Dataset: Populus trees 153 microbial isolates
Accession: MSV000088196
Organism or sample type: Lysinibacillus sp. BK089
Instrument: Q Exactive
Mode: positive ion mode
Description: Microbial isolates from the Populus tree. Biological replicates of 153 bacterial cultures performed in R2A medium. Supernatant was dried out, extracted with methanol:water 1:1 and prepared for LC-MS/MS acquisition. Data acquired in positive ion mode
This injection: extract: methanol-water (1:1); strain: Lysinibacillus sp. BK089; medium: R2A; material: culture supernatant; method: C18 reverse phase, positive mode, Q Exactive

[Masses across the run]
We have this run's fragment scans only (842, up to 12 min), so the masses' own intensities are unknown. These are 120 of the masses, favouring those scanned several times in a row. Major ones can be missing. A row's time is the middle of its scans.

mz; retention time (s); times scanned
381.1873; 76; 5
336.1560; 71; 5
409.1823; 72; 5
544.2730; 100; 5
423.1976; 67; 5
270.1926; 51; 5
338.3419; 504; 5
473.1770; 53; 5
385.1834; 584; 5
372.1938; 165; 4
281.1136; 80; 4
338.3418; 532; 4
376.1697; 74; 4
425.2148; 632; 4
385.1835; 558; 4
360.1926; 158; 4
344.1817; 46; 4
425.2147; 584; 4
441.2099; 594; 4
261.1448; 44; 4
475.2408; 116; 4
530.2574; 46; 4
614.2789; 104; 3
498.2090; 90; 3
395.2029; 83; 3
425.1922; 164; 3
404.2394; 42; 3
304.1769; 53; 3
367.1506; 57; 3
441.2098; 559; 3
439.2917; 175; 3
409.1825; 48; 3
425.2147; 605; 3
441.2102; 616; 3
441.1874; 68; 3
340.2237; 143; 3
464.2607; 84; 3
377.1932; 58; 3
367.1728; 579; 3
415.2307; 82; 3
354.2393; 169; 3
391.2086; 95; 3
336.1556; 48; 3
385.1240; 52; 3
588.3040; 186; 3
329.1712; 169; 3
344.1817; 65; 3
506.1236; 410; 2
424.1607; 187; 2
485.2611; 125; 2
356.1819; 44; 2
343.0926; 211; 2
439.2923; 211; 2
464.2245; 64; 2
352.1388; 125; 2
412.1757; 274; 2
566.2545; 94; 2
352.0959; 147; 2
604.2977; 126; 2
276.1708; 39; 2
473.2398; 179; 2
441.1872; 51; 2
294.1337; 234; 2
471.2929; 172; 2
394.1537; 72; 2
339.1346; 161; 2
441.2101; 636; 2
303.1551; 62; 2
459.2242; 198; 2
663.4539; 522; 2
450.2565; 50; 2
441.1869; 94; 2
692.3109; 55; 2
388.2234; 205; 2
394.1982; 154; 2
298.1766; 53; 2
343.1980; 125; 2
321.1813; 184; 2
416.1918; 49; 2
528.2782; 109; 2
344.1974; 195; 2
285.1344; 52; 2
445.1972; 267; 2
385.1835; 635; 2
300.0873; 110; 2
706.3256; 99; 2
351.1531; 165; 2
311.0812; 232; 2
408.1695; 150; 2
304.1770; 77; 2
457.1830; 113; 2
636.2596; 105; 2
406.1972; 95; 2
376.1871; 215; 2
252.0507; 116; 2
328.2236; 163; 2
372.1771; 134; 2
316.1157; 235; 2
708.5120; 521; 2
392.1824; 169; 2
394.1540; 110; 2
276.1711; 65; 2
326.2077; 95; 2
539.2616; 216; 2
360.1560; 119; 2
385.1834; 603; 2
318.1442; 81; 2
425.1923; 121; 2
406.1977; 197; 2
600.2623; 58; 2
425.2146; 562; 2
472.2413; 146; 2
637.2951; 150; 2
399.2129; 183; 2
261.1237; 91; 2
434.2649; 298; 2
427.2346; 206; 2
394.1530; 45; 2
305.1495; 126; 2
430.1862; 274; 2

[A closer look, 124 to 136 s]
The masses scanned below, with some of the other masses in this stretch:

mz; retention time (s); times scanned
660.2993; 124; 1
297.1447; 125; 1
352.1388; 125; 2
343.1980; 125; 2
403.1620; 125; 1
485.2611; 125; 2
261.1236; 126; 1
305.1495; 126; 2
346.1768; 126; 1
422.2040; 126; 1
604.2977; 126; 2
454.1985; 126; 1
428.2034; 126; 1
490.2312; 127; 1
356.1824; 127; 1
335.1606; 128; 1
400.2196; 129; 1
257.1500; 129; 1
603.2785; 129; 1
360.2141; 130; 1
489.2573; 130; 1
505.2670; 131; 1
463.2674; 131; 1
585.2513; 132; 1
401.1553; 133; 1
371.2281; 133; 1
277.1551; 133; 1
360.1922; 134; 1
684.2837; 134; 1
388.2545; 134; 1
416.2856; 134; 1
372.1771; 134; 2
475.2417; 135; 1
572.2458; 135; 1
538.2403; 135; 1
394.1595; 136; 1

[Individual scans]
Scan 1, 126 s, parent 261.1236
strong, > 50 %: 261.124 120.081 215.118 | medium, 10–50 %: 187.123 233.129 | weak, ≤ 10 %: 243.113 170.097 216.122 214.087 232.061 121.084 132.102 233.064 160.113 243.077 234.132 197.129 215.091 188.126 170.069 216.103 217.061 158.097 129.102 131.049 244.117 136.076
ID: [M+H]+ of C14H16N2O3; probably cyclo(-L-Phe-D-6-Hyp), O=C1C(Cc2ccccc2)N=C(O)C2(O)CCCN12 or a near isomer. Likely class: Carboxylic acids and derivatives.

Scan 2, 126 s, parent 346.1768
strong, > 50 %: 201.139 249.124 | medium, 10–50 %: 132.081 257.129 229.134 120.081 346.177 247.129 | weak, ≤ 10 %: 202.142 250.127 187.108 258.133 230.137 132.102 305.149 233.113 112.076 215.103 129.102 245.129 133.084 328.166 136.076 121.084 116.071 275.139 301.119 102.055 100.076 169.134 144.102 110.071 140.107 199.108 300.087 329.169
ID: Tentative composition C18H24N3O4+. Another ion of the same compound would help confirm this.

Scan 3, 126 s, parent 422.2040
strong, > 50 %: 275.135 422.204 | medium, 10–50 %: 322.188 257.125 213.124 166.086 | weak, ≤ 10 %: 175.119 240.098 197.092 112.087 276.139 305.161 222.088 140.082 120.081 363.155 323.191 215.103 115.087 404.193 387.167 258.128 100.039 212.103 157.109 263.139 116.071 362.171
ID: Ion C19H28N5O6+, likely [M+H]+ of C19H27N5O6; structure open. Likely class: Carboxylic acids and derivatives.

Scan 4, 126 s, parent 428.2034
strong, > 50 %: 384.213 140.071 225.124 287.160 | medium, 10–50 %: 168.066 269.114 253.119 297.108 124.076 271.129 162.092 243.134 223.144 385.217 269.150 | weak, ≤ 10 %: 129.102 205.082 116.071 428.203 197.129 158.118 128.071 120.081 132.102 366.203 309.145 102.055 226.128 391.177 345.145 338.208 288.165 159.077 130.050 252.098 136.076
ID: Tentative composition C19H30N3O8+. Another ion of the same compound would help confirm this.

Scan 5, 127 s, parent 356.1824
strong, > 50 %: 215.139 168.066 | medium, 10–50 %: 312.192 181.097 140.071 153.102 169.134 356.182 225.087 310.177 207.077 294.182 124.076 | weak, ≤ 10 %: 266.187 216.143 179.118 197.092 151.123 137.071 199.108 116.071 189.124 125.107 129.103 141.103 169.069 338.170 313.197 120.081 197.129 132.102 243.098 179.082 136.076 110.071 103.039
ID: Ion C16H26N3O6+, likely [M+H]+ of C16H25N3O6; structure open.

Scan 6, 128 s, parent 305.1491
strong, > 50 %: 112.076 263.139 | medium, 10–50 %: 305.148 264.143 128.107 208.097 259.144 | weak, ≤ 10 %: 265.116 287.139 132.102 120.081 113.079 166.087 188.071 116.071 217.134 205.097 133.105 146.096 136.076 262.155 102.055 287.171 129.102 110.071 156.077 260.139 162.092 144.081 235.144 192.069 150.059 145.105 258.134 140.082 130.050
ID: Tentative composition C16H21N2O4+. Possibly formed in the source.

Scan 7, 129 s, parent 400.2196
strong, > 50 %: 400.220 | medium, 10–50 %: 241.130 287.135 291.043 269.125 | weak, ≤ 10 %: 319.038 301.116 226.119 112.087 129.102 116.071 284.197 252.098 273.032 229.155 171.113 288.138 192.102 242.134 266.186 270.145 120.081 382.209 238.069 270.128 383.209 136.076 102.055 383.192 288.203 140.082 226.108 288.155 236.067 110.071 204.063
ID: Tentative composition C17H30N5O6+. Another ion of the same compound would help confirm this.

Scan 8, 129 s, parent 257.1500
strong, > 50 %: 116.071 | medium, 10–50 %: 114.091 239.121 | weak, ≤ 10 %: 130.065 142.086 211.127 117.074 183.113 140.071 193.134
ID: Ion C12H21N2O4+, likely [M+H]+ of C12H20N2O4; structure open.
Ranked candidates for C12H20N2O4 [M+H]+:
CC(=O)NC(C(=O)N1CCCC1C(=O)O)C(C)C 31%
other 69%

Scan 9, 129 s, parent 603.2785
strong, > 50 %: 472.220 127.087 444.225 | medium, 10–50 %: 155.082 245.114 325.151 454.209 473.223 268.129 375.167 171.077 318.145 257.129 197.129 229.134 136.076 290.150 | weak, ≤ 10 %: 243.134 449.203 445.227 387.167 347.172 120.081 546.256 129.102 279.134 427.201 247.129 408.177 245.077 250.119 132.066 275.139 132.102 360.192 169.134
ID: Ion C28H39N6O9+, likely [M+H]+ of C28H38N6O9; structure open.
Ranked candidates for C28H38N6O9 [M+H]+:
NCC(=O)N1CCCC1C(=O)N1CC(O)CC1C(=O)NCC(=O)NC(Cc1ccccc1)C(=O)N1CC(O)CC1C(=O)O (in silico) 17%
NCC(=O)N1CCCC1C(=O)NC(Cc1ccc(O)cc1)C(=O)NCC(=O)N1CCCC1C(=O)N1CC(O)CC1C(=O)O 3%
other 80%

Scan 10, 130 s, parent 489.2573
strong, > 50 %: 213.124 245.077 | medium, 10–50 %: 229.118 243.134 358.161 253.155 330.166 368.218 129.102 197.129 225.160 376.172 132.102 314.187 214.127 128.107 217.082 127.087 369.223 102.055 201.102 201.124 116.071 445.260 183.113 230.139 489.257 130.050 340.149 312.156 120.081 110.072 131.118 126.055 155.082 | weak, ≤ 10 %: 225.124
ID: Ion C21H37N4O9+, likely [M+H]+ of C21H36N4O9; structure open.

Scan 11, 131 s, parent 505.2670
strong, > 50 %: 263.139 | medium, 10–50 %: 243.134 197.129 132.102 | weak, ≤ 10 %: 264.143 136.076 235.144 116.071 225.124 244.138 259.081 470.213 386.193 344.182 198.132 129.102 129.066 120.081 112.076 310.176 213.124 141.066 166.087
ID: Ion formula C25H37N4O7+; adduct and structure open.

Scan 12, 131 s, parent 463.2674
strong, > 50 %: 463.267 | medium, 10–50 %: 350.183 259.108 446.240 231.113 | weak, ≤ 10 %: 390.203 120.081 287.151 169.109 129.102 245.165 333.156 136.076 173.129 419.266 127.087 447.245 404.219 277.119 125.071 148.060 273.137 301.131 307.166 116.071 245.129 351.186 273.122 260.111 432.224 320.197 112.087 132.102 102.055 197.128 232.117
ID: Ion C22H35N6O5+, likely [M+H]+ of C22H34N6O5; structure open.

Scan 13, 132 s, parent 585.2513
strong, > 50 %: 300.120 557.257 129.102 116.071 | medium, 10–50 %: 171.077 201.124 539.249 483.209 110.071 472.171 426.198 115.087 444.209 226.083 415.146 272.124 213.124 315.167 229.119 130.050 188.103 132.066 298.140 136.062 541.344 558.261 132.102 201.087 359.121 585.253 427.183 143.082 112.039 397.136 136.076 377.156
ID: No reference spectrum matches. Ranked ion formulas (unconfirmed): C24H37N6O11+, score 0.16. Mass differences fit CO to 557.257. Low-mass fragments fit 171.077 C7H11N2O3+, 130.050 C5H8NO3+, 116.071 C5H10NO2+, 115.087 C5H11N2O+, 110.071 C5H8N3+. Often a marker: 110.071 (histidine immonium); isomers are possible.

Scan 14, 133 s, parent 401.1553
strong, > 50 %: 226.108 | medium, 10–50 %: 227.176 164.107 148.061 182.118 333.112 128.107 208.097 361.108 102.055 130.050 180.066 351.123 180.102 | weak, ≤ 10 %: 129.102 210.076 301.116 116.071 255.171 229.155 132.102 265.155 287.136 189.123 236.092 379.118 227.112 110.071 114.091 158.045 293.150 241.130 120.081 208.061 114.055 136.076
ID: Ion C17H25N2O9+, likely [M+H]+ of C17H24N2O9; structure open. This scan alone may not settle the call.

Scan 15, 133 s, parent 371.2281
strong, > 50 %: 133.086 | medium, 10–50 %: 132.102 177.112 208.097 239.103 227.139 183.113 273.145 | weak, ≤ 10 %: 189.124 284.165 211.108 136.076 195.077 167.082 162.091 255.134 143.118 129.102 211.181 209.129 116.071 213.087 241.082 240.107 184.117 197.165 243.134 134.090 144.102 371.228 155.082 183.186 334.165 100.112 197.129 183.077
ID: Tentative composition C16H35O9+. This scan alone may not settle the call.

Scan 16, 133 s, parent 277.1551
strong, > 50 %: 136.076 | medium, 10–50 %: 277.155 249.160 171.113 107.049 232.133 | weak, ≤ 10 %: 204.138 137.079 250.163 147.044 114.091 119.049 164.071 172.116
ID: Formula C15H20N2O3, ion [M+H]+. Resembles Cyclo(Tyr-Leu) (CC(C)CC1NC(=O)C(Cc2ccc(O)cc2)NC1=O) but not peak for peak; possibly an isomer.

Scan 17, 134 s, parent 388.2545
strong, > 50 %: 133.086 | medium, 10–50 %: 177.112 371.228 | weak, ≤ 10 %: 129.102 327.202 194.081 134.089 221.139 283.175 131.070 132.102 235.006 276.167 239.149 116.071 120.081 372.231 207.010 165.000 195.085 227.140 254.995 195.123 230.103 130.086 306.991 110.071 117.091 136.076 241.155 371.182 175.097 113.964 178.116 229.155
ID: Likely Octaethylene glycol, OCCOCCOCCOCCOCCOCCOCCOCCO (C16H34O9, [M+NH4]+). Likely class: Organooxygen compounds.
Ranked candidates for C16H34O9 [M+NH4]+:
Octaethylene glycol, OCCOCCOCCOCCOCCOCCOCCOCCO 90%
other 10%

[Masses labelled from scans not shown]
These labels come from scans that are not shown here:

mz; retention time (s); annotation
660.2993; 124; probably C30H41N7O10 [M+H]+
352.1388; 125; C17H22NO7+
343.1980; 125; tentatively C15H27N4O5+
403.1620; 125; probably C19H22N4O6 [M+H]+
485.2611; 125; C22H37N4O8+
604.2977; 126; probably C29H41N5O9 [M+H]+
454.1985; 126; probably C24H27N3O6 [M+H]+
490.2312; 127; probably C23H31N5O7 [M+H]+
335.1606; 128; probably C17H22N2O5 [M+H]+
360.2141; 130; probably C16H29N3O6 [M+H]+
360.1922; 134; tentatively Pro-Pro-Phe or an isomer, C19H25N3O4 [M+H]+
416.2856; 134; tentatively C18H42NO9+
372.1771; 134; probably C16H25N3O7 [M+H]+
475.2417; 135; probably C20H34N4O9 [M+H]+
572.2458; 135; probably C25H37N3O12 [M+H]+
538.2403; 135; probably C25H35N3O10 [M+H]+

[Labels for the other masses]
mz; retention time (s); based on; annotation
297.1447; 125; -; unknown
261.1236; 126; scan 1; likely cyclo(-L-Phe-D-6-Hyp) or an isomer, C14H16N2O3 [M+H]+
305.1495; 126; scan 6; tentatively C16H21N2O4+
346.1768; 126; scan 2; tentatively C18H24N3O4+
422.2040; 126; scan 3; probably C19H27N5O6 [M+H]+
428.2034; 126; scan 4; tentatively C19H30N3O8+
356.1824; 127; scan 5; probably C16H25N3O6 [M+H]+
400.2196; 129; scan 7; tentatively C17H30N5O6+
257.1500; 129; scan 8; probably C12H20N2O4 [M+H]+
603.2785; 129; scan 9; probably C28H38N6O9 [M+H]+
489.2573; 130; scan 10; probably C21H36N4O9 [M+H]+
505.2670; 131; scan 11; C25H37N4O7+
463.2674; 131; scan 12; probably C22H34N6O5 [M+H]+
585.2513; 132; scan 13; unknown
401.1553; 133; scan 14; probably C17H24N2O9 [M+H]+
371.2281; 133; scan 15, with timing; probably [M+H]+ of the molecule that gives 388.2545 (likely Octaethylene glycol), usually a lab contaminant
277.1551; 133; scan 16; tentatively Cyclo(Tyr-Leu) or an isomer, C15H20N2O3 [M+H]+
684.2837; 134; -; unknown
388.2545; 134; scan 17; likely Octaethylene glycol, C16H34O9 [M+NH4]+, usually a lab contaminant
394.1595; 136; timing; probably [M+Na]+ of the molecule that gives 372.1771 (C16H25N3O7)

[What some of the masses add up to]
- At 134 s, 2 masses probably come from one molecule, likely Octaethylene glycol (C16H34O9), usually a lab contaminant: 388.2545 [M+NH4]+ and 371.2281 [M+H]+.
- At 134 s, 2 masses probably come from one molecule, C16H25N3O7: 372.1771 [M+H]+ and 394.1595 [M+Na]+.